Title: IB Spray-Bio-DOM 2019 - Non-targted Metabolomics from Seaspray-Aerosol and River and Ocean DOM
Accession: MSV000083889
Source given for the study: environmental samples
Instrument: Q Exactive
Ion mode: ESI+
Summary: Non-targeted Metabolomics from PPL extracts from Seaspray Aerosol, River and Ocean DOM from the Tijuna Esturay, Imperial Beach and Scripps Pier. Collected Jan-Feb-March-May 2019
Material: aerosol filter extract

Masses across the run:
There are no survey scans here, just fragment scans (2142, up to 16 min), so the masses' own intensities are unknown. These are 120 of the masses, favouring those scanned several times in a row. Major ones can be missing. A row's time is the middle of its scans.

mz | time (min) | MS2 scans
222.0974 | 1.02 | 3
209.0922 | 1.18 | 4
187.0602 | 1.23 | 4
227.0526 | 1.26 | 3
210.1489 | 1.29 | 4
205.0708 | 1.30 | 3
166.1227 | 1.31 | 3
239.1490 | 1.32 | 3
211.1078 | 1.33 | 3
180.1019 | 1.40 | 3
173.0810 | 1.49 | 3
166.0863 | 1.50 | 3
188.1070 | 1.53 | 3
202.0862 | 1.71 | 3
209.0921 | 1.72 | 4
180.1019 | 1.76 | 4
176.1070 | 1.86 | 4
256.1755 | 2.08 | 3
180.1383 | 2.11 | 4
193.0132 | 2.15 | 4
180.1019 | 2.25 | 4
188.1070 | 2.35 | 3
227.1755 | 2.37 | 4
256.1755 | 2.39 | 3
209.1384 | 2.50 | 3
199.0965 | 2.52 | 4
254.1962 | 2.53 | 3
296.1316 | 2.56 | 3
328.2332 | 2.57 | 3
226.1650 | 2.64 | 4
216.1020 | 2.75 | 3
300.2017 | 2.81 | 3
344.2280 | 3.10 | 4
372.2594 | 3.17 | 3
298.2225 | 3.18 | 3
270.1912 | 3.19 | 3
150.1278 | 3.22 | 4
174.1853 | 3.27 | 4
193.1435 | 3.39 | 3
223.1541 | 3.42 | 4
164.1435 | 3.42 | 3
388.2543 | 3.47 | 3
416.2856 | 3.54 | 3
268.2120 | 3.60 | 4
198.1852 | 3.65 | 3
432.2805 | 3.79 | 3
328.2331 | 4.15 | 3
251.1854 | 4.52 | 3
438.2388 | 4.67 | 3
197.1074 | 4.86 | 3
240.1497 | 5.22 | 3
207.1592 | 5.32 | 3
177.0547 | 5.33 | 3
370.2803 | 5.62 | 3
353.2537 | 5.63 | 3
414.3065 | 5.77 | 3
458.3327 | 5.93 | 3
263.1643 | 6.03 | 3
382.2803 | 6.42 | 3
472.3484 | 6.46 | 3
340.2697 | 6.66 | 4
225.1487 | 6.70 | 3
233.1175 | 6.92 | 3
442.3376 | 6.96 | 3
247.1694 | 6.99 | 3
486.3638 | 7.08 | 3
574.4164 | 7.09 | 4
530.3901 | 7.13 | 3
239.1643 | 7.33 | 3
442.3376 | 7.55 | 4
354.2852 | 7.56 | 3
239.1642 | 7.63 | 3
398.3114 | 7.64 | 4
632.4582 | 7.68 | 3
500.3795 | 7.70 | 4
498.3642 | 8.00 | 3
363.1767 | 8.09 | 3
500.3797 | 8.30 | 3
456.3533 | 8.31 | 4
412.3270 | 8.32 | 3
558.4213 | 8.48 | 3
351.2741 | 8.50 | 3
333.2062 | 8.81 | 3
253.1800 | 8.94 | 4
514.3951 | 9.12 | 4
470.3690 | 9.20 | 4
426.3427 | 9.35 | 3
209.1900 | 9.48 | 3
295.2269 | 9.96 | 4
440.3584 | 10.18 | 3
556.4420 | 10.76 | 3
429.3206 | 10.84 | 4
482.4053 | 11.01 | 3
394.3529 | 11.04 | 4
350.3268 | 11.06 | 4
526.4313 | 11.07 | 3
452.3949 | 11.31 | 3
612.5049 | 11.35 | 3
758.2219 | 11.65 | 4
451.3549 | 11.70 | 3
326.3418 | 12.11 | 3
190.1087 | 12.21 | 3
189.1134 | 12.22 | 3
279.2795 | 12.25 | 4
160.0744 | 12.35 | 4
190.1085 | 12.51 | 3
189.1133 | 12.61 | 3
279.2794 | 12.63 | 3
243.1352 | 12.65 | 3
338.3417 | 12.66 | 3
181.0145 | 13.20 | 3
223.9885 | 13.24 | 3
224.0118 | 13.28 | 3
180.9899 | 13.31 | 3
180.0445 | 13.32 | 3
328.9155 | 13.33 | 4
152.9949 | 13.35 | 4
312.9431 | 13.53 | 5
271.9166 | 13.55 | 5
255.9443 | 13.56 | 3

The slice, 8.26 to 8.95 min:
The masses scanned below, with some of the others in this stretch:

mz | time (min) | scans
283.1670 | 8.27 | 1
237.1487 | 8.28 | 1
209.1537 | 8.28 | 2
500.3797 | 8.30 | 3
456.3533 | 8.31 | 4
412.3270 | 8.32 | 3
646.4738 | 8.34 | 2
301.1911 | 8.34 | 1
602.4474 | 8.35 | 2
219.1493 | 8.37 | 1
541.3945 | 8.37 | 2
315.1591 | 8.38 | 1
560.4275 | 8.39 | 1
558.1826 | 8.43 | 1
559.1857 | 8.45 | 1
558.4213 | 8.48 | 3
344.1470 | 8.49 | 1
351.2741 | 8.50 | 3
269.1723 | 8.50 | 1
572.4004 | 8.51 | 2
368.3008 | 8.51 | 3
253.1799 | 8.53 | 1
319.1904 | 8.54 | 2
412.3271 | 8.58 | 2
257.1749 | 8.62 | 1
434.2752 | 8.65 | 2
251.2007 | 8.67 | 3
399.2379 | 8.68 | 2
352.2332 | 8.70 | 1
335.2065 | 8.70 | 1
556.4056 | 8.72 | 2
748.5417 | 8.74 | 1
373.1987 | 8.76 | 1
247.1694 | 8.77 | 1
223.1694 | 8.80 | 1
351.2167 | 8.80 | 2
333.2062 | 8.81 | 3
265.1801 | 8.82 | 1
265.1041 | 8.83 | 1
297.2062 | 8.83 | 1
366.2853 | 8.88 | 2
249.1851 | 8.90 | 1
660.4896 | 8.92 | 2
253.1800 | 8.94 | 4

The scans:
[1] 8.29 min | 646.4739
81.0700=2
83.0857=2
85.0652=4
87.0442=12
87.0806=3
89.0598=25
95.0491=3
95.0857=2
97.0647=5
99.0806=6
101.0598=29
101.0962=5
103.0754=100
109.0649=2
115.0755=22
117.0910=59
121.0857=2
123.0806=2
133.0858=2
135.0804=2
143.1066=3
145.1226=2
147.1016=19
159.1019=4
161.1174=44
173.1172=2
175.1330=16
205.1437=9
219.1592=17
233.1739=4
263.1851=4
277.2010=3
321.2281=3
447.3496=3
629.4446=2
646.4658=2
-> Likely formula C31H64O12 ([M+NH4]+, ion C31H68NO12+). Estimated probability 0.83.
Peak formulas, by exact mass:
  m/z 219.1592 C11H23O4+
  m/z 205.1437 C10H21O4+
  m/z 175.1330 C9H19O3+
  m/z 161.1174 C8H17O3+
  m/z 147.1016 C7H15O3+
  m/z 117.0910 C6H13O2+
  m/z 115.0755 C6H11O2+
  m/z 103.0754 C5H11O2+
  m/z 101.0962 C6H13O+
  m/z 101.0598 C5H9O2+
  m/z 99.0806 C6H11O+
  m/z 97.0647 C6H9O+
  m/z 89.0598 C4H9O2+
  m/z 87.0442 C4H7O2+

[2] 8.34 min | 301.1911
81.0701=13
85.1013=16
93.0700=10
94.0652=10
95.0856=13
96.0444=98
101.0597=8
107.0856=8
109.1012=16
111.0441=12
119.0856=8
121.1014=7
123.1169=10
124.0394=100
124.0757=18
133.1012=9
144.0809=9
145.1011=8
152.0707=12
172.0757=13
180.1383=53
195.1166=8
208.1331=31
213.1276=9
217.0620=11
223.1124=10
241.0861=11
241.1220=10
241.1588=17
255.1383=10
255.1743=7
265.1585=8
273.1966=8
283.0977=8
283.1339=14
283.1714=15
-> Tentative formulas, best first: C18H25N2O2+, score 0.54. The first would be C18H24N2O2 as [M+H]+. Under C18H25N2O2+: fragment formulas: 273.1966 C17H25N2O+, 255.1383 C17H19O2+, 241.1588 C17H21O+, 241.1220 C16H17O2+, 223.1124 C16H15O+, 213.1276 C15H17O+, 208.1331 C12H18NO2+, 195.1166 C15H15+, 180.1383 C11H18NO+, 172.0757 C11H10NO+, 152.0707 C8H10NO2+, 145.1011 C11H13+, 144.0809 C10H10N+, 133.1012 C10H13+, 124.0757 C7H10NO+, 124.0394 C6H6NO2+, 123.1169 C9H15+, 121.1014 C9H13+, 119.0856 C9H11+, 111.0441 C6H7O2+, 109.1012 C8H13+, 107.0856 C8H11+, 101.0597 C5H9O2+, 96.0444 C5H6NO+, 95.0856 C7H11+, 94.0652 C6H8N+, 93.0700 C7H9+, 85.1013 C6H13+, 81.0701 C6H9+.

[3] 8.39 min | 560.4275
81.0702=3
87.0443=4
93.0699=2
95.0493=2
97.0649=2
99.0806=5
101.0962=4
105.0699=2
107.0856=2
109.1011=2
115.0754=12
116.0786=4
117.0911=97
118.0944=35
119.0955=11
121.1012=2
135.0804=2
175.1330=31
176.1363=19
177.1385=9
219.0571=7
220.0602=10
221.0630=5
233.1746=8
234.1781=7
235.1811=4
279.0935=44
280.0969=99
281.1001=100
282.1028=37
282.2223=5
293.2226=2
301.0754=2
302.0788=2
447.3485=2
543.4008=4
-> By mass alone: 117.0911 C6H13O2+, 115.0754 C6H11O2+.

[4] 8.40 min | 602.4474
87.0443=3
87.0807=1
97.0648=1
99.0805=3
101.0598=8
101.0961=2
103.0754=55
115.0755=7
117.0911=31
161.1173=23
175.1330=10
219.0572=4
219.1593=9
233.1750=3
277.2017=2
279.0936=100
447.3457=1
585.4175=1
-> Likely formula C29H60O11 ([M+NH4]+, ion C29H64NO11+). Estimated probability 0.98.
Peak formulas, by exact mass:
  m/z 219.1593 C11H23O4+
  m/z 175.1330 C9H19O3+
  m/z 161.1173 C8H17O3+
  m/z 117.0911 C6H13O2+
  m/z 115.0755 C6H11O2+
  m/z 103.0754 C5H11O2+
  m/z 101.0598 C5H9O2+

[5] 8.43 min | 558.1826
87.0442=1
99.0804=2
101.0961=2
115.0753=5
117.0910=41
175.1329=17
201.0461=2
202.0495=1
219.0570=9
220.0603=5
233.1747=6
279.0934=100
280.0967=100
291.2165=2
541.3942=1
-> By mass alone: 117.0910 C6H13O2+, 115.0753 C6H11O2+.

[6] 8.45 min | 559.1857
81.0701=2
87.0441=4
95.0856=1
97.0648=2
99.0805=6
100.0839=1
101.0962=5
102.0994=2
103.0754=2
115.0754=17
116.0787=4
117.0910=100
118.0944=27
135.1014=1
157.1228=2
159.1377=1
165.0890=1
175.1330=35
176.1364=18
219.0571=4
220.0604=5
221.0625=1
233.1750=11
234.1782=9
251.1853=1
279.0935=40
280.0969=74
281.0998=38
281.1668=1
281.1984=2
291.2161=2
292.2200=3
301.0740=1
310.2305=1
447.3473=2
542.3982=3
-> Possibly a dimer of the ion at 280.0969. By mass alone: 117.0910 C6H13O2+, 115.0754 C6H11O2+, 99.0805 C6H11O+. Tentative formulas, best first: C26H31N4O8S+, score 0.08.

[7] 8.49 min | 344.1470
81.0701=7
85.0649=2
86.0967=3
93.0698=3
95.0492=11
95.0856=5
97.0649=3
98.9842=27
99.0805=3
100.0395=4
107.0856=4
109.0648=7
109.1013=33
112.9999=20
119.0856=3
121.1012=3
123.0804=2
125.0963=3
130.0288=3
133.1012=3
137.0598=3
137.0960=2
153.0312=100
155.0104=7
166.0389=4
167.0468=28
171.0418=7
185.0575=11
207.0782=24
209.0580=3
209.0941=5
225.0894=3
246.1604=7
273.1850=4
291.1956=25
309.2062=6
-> Tentative formulas, best first: C12H27NO8P+, score 0.52. The first would be C12H26NO8P as [M+H]+. Under C12H27NO8P+: peaks explained: 209.0941 C8H18O4P+, 207.0782 C8H16O4P+, 185.0575 C5H14O5P+, 171.0418 C4H12O5P+, 167.0468 C5H12O4P+, 155.0104 C3H8O5P+, 153.0312 C4H10O4P+, 112.9999 CH6O4P+, 109.1013 C8H13+, 109.0648 C7H9O+, 98.9842 H4O4P+, 95.0856 C7H11+, 95.0492 C6H7O+, 81.0701 C6H9+.

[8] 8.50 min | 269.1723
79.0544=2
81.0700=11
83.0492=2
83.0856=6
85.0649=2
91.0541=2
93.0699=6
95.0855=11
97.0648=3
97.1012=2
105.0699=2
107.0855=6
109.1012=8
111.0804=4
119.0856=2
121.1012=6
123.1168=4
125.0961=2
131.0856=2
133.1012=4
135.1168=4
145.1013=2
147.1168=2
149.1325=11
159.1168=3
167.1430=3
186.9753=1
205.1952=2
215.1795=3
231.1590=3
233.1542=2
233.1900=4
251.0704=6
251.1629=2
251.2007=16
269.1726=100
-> Likely formula C13H26O4 ([M+Na]+, ion C13H26NaO4+). This ion alone may not settle the call. Estimated probability 0.92.
Peak formulas, by exact mass:
  m/z 269.1726 C13H26NaO4+ precursor
  m/z 231.1590 C12H23O4+ loss of CH3Na
  m/z 167.1430 C11H19O+
  m/z 159.1168 C12H15+
  m/z 149.1325 C11H17+
  m/z 147.1168 C11H15+
  m/z 145.1013 C11H13+
  m/z 135.1168 C10H15+
  m/z 133.1012 C10H13+
  m/z 131.0856 C10H11+
  m/z 125.0961 C8H13O+
  m/z 123.1168 C9H15+
  m/z 121.1012 C9H13+
  m/z 119.0856 C9H11+
  m/z 111.0804 C7H11O+
  m/z 109.1012 C8H13+
  m/z 107.0855 C8H11+
  m/z 105.0699 C8H9+
  m/z 97.1012 C7H13+
  m/z 97.0648 C6H9O+
  m/z 95.0855 C7H11+
  m/z 93.0699 C7H9+
  m/z 91.0541 C7H7+
  m/z 85.0649 C5H9O+
  m/z 83.0856 C6H11+
  m/z 83.0492 C5H7O+
  m/z 81.0700 C6H9+
  m/z 79.0544 C6H7+

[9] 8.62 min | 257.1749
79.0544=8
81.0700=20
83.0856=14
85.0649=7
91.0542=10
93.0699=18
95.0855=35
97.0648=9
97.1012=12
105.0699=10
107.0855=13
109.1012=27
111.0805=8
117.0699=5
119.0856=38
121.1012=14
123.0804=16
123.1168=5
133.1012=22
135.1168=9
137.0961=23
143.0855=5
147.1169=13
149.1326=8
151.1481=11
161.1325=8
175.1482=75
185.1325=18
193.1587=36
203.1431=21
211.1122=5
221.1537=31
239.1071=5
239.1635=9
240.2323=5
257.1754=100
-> A weak lead: FA 14:2;O2, C14H24O4, [M+H]+. Estimated probability 0.66.
Peak formulas, by exact mass:
  m/z 257.1754 C14H25O4+ precursor
  m/z 239.1635 C14H23O3+ loss of H2O
  m/z 221.1537 C14H21O2+ loss of 2 H2O
  m/z 203.1431 C14H19O+ loss of 3 H2O
  m/z 193.1587 C13H21O+ loss of CH2O2 + H2O
  m/z 185.1325 C14H17+
  m/z 175.1482 C13H19+
  m/z 161.1325 C12H17+
  m/z 151.1481 C11H19+
  m/z 149.1326 C11H17+
  m/z 147.1169 C11H15+
  m/z 143.0855 C11H11+
  m/z 137.0961 C9H13O+
  m/z 135.1168 C10H15+
  m/z 133.1012 C10H13+
  m/z 123.1168 C9H15+
  m/z 123.0804 C8H11O+
  m/z 121.1012 C9H13+
  m/z 119.0856 C9H11+
  m/z 117.0699 C9H9+
  m/z 111.0805 C7H11O+
  m/z 109.1012 C8H13+
  m/z 107.0855 C8H11+
  m/z 105.0699 C8H9+
  m/z 97.1012 C7H13+
  m/z 97.0648 C6H9O+
  m/z 95.0855 C7H11+
  m/z 93.0699 C7H9+
  m/z 91.0542 C7H7+
  m/z 85.0649 C5H9O+
  m/z 83.0856 C6H11+
  m/z 81.0700 C6H9+
  m/z 79.0544 C6H7+

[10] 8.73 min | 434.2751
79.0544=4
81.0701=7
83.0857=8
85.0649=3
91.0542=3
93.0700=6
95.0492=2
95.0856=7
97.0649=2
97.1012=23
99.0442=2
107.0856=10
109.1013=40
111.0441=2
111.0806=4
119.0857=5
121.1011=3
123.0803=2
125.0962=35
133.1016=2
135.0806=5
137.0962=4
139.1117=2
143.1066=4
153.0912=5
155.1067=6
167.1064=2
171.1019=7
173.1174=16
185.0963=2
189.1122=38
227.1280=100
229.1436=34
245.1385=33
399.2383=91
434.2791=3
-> Likely formula C21H36O8 ([M+NH4]+, ion C21H40NO8+). Estimated probability 0.98.
Peak formulas, by exact mass:
  m/z 434.2791 C21H40NO8+ precursor
  m/z 399.2383 C21H35O7+ loss of H2O + NH3
  m/z 245.1385 C12H21O5+
  m/z 229.1436 C12H21O4+
  m/z 227.1280 C12H19O4+
  m/z 189.1122 C9H17O4+
  m/z 173.1174 C9H17O3+
  m/z 171.1019 C9H15O3+
  m/z 155.1067 C9H15O2+
  m/z 153.0912 C9H13O2+
  m/z 135.0806 C9H11O+
  m/z 125.0962 C8H13O+
  m/z 119.0857 C9H11+
  m/z 111.0806 C7H11O+
  m/z 109.1013 C8H13+
  m/z 107.0856 C8H11+
  m/z 97.1012 C7H13+
  m/z 95.0856 C7H11+
  m/z 93.0700 C7H9+
  m/z 83.0857 C6H11+
  m/z 81.0701 C6H9+

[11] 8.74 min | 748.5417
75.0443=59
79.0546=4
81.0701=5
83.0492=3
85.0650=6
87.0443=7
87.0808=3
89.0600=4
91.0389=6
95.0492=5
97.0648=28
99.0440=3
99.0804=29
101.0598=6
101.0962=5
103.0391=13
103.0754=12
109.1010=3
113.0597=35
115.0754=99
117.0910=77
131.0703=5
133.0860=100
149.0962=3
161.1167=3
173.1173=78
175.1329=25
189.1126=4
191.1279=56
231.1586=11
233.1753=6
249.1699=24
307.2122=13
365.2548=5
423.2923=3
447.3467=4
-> Likely formula C36H74O14 ([M+NH4]+, ion C36H78NO14+). Estimated probability 0.80.
Peak formulas, by exact mass:
  m/z 307.2122 C15H31O6+
  m/z 249.1699 C12H25O5+
  m/z 233.1753 C12H25O4+
  m/z 231.1586 C12H23O4+
  m/z 191.1279 C9H19O4+
  m/z 189.1126 C9H17O4+
  m/z 175.1329 C9H19O3+
  m/z 173.1173 C9H17O3+
  m/z 133.0860 C6H13O3+
  m/z 131.0703 C6H11O3+
  m/z 117.0910 C6H13O2+
  m/z 115.0754 C6H11O2+
  m/z 113.0597 C6H9O2+
  m/z 103.0754 C5H11O2+
  m/z 103.0391 C4H7O3+
  m/z 101.0962 C6H13O+
  m/z 101.0598 C5H9O2+
  m/z 99.0804 C6H11O+
  m/z 97.0648 C6H9O+
  m/z 95.0492 C6H7O+
  m/z 91.0389 C3H7O3+
  m/z 87.0443 C4H7O2+
  m/z 85.0650 C5H9O+
  m/z 81.0701 C6H9+
  m/z 75.0443 C3H7O2+

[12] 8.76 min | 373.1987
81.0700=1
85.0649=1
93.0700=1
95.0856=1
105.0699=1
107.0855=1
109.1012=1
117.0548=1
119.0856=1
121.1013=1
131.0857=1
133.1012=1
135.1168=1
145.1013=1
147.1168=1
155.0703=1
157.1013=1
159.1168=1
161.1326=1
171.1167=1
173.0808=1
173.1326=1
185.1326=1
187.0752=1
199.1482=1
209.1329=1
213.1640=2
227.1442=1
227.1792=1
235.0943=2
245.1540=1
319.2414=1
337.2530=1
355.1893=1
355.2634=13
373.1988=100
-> Likely formula C20H30O5 ([M+Na]+, ion C20H30NaO5+).

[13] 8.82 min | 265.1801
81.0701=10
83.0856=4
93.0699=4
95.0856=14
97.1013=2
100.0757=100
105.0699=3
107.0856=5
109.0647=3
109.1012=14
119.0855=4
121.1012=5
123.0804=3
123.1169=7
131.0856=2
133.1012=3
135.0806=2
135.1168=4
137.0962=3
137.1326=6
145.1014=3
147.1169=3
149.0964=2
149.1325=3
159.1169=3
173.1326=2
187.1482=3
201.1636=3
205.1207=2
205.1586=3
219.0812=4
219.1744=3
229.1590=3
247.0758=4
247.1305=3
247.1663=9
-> Ion formula C16H25O3+; adduct and structure open. Some main peaks are unassigned, so the spectrum may be mixed.

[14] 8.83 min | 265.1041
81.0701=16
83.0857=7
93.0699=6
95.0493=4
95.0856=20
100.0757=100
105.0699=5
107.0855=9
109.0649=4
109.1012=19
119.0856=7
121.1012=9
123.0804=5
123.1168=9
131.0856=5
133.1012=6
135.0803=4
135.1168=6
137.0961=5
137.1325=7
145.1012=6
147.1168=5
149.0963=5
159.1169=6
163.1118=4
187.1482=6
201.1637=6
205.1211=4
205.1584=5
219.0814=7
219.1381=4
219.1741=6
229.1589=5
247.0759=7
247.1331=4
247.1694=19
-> Ion formula C12H18NaO5+; adduct and structure open. This ion alone may not settle the call. Some main peaks are unassigned, so the spectrum may be mixed.

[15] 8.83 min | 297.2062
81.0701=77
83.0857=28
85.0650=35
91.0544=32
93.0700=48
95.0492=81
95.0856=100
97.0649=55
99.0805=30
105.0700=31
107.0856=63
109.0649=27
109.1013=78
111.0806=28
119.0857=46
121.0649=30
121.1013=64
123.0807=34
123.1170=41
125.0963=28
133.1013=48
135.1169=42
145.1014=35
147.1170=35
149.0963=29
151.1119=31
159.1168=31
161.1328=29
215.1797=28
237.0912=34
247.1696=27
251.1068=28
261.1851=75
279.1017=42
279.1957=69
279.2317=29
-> Ion formula C17H29O4+; adduct and structure open. Estimated probability 0.94.
Peak formulas, by exact mass:
  m/z 279.1957 C17H27O3+ loss of H2O
  m/z 261.1851 C17H25O2+ loss of 2 H2O
  m/z 247.1696 C16H23O2+
  m/z 215.1797 C16H23+
  m/z 161.1328 C12H17+
  m/z 159.1168 C12H15+
  m/z 151.1119 C10H15O+
  m/z 149.0963 C10H13O+
  m/z 147.1170 C11H15+
  m/z 145.1014 C11H13+
  m/z 135.1169 C10H15+
  m/z 133.1013 C10H13+
  m/z 125.0963 C8H13O+
  m/z 123.1170 C9H15+
  m/z 123.0807 C8H11O+
  m/z 121.1013 C9H13+
  m/z 121.0649 C8H9O+
  m/z 119.0857 C9H11+
  m/z 111.0806 C7H11O+
  m/z 109.1013 C8H13+
  m/z 109.0649 C7H9O+
  m/z 107.0856 C8H11+
  m/z 105.0700 C8H9+
  m/z 99.0805 C6H11O+
  m/z 97.0649 C6H9O+
  m/z 95.0856 C7H11+
  m/z 95.0492 C6H7O+
  m/z 93.0700 C7H9+
  m/z 91.0544 C7H7+
  m/z 85.0650 C5H9O+
  m/z 83.0857 C6H11+
  m/z 81.0701 C6H9+

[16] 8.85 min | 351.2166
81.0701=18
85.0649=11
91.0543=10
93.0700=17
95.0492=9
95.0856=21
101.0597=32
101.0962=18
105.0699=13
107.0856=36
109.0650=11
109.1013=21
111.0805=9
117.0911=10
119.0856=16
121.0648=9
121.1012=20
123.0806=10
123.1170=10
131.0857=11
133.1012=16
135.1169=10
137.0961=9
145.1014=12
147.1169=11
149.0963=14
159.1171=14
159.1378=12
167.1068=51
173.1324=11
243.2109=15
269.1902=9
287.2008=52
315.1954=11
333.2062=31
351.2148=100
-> Comes out with scan 12, and the two masses fit one molecule, C20H30O5, as [M+Na]+ there and [M+H]+ here. The ion is then C20H31O5+.
Peak formulas, by exact mass:
  m/z 351.2148 C20H31O5+ precursor
  m/z 333.2062 C20H29O4+ loss of H2O
  m/z 315.1954 C20H27O3+ loss of 2 H2O
  m/z 287.2008 C19H27O2+ loss of CH2O2 + H2O
  m/z 269.1902 C19H25O+
  m/z 243.2109 C18H27+
  m/z 173.1324 C13H17+
  m/z 167.1068 C10H15O2+
  m/z 159.1378 C9H19O2+
  m/z 159.1171 C12H15+
  m/z 149.0963 C10H13O+
  m/z 147.1169 C11H15+
  m/z 145.1014 C11H13+
  m/z 137.0961 C9H13O+
  m/z 135.1169 C10H15+
  m/z 133.1012 C10H13+
  m/z 131.0857 C10H11+
  m/z 123.1170 C9H15+
  m/z 123.0806 C8H11O+
  m/z 121.1012 C9H13+
  m/z 121.0648 C8H9O+
  m/z 119.0856 C9H11+
  m/z 117.0911 C6H13O2+
  m/z 111.0805 C7H11O+
  m/z 109.1013 C8H13+
  m/z 109.0650 C7H9O+
  m/z 107.0856 C8H11+
  m/z 105.0699 C8H9+
  m/z 101.0962 C6H13O+
  m/z 101.0597 C5H9O2+
  m/z 95.0856 C7H11+
  m/z 95.0492 C6H7O+
  m/z 93.0700 C7H9+
  m/z 91.0543 C7H7+
  m/z 85.0649 C5H9O+
  m/z 81.0701 C6H9+

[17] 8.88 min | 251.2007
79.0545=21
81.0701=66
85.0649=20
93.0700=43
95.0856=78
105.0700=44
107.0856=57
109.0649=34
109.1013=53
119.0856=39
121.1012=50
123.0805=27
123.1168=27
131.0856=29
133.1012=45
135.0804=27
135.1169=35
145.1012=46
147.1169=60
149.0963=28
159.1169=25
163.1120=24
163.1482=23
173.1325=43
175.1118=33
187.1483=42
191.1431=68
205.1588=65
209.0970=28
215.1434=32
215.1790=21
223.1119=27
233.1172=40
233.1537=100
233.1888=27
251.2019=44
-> Ion formula C16H27O2+; adduct and structure open. Estimated probability 1.00.
Peak formulas, by exact mass:
  m/z 251.2019 C16H27O2+ precursor
  m/z 215.1790 C16H23+ loss of 2 H2O
  m/z 205.1588 C14H21O+ loss of C2H6O
  m/z 191.1431 C13H19O+ loss of C3H8O
  m/z 187.1483 C14H19+
  m/z 173.1325 C13H17+
  m/z 163.1482 C12H19+ loss of C4H8O2
  m/z 163.1120 C11H15O+ loss of C5H12O
  m/z 149.0963 C10H13O+
  m/z 147.1169 C11H15+
  m/z 135.1169 C10H15+
  m/z 135.0804 C9H11O+
  m/z 133.1012 C10H13+
  m/z 131.0856 C10H11+
  m/z 123.1168 C9H15+
  m/z 123.0805 C8H11O+
  m/z 121.1012 C9H13+
  m/z 119.0856 C9H11+
  m/z 109.1013 C8H13+
  m/z 109.0649 C7H9O+
  m/z 107.0856 C8H11+
  m/z 105.0700 C8H9+
  m/z 95.0856 C7H11+
  m/z 93.0700 C7H9+
  m/z 85.0649 C5H9O+
  m/z 81.0701 C6H9+
  m/z 79.0545 C6H7+

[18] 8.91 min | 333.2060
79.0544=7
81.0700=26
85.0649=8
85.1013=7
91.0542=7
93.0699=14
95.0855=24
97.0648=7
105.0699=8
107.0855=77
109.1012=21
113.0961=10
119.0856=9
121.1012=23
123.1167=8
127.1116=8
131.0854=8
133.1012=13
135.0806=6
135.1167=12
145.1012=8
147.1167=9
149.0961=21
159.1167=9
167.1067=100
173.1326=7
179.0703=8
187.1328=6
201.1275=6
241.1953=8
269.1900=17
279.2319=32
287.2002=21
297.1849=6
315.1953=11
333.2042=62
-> Ion formula C20H29O4+; adduct and structure open. Estimated probability 1.00.
Peak formulas, by exact mass:
  m/z 333.2042 C20H29O4+ precursor
  m/z 315.1953 C20H27O3+ loss of H2O
  m/z 297.1849 C20H25O2+ loss of 2 H2O
  m/z 287.2002 C19H27O2+ loss of CH2O2
  m/z 269.1900 C19H25O+ loss of CH2O2 + H2O
  m/z 241.1953 C18H25+ loss of C2H4O4
  m/z 201.1275 C14H17O+
  m/z 187.1328 C10H19O3+
  m/z 179.0703 C10H11O3+
  m/z 173.1326 C13H17+
  m/z 167.1067 C10H15O2+
  m/z 159.1167 C12H15+
  m/z 149.0961 C10H13O+
  m/z 147.1167 C11H15+
  m/z 145.1012 C11H13+
  m/z 135.1167 C10H15+
  m/z 135.0806 C9H11O+
  m/z 133.1012 C10H13+
  m/z 131.0854 C10H11+
  m/z 127.1116 C8H15O+
  m/z 123.1167 C9H15+
  m/z 121.1012 C9H13+
  m/z 119.0856 C9H11+
  m/z 113.0961 C7H13O+
  m/z 109.1012 C8H13+
  m/z 107.0855 C8H11+
  m/z 105.0699 C8H9+
  m/z 97.0648 C6H9O+
  m/z 95.0855 C7H11+
  m/z 93.0699 C7H9+
  m/z 91.0542 C7H7+
  m/z 85.1013 C6H13+
  m/z 85.0649 C5H9O+
  m/z 81.0700 C6H9+
  m/z 79.0544 C6H7+

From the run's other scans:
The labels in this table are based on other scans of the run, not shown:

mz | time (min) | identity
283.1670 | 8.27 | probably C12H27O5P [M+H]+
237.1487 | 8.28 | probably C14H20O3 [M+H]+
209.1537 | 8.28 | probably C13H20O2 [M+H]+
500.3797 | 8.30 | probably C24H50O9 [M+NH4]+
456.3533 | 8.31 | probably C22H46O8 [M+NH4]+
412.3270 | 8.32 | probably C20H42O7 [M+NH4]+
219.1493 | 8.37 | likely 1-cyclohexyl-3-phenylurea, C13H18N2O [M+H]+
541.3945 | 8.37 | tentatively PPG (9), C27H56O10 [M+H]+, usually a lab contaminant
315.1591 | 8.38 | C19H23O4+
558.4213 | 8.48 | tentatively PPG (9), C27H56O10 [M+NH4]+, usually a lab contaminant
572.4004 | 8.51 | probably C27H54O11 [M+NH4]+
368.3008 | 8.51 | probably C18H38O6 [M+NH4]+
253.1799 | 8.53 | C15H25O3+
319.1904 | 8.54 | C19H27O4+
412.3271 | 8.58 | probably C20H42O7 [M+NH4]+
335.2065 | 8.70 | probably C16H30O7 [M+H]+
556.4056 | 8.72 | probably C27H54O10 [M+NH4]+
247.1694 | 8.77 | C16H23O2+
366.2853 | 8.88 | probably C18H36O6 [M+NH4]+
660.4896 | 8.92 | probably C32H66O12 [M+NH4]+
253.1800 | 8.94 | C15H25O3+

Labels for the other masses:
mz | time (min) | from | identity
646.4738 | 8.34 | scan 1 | probably C31H64O12 [M+NH4]+
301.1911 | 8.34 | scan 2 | unlabelled
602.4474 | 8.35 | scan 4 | probably C29H60O11 [M+NH4]+
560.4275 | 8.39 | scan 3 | unlabelled
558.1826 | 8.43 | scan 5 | unlabelled
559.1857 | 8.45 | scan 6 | unlabelled
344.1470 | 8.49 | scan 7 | unlabelled
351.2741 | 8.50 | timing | probably [M+H]+ of the molecule that gives 368.3008 (C18H38O6)
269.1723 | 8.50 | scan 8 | probably C13H26O4 [M+Na]+
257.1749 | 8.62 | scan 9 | tentatively FA 14:2;O2, C14H24O4 [M+H]+
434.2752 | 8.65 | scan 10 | probably C21H36O8 [M+NH4]+
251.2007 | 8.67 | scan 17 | C16H27O2+
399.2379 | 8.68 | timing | probably [M+H-H2O]+ of the molecule that gives 434.2752 (C21H36O8)
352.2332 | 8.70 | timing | probably [M+NH4]+ of the molecule that gives 335.2065 (C16H30O7)
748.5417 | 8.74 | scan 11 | probably C36H74O14 [M+NH4]+
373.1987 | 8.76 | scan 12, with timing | probably [M+Na]+ of the molecule that gives 351.2167 (C20H30O5)
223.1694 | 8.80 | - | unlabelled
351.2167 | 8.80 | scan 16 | probably C20H30O5 [M+H]+
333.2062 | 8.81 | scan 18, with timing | probably [M+H-H2O]+ of the molecule that gives 351.2167 (C20H30O5)
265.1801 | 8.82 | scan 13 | probably C16H25O3+ (the spectrum may be mixed)
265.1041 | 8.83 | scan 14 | probably C12H18NaO5+ (the spectrum may be mixed)
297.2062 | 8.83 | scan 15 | C17H29O4+
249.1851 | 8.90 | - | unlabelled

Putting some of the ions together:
- At 8.51 min, 2 masses probably come from one molecule, C18H38O6: 368.3008 [M+NH4]+ and 351.2741 [M+H]+.
- At 8.65 min, 2 masses probably come from one molecule, C21H36O8: 434.2752 [M+NH4]+ and 399.2379 [M+H-H2O]+.
- At 8.70 min, 2 masses probably come from one molecule, C16H30O7: 335.2065 [M+H]+ and 352.2332 [M+NH4]+.
- At 8.80 min, 3 masses probably come from one molecule, C20H30O5: 351.2167 [M+H]+, 373.1987 [M+Na]+ and 333.2062 [M+H-H2O]+.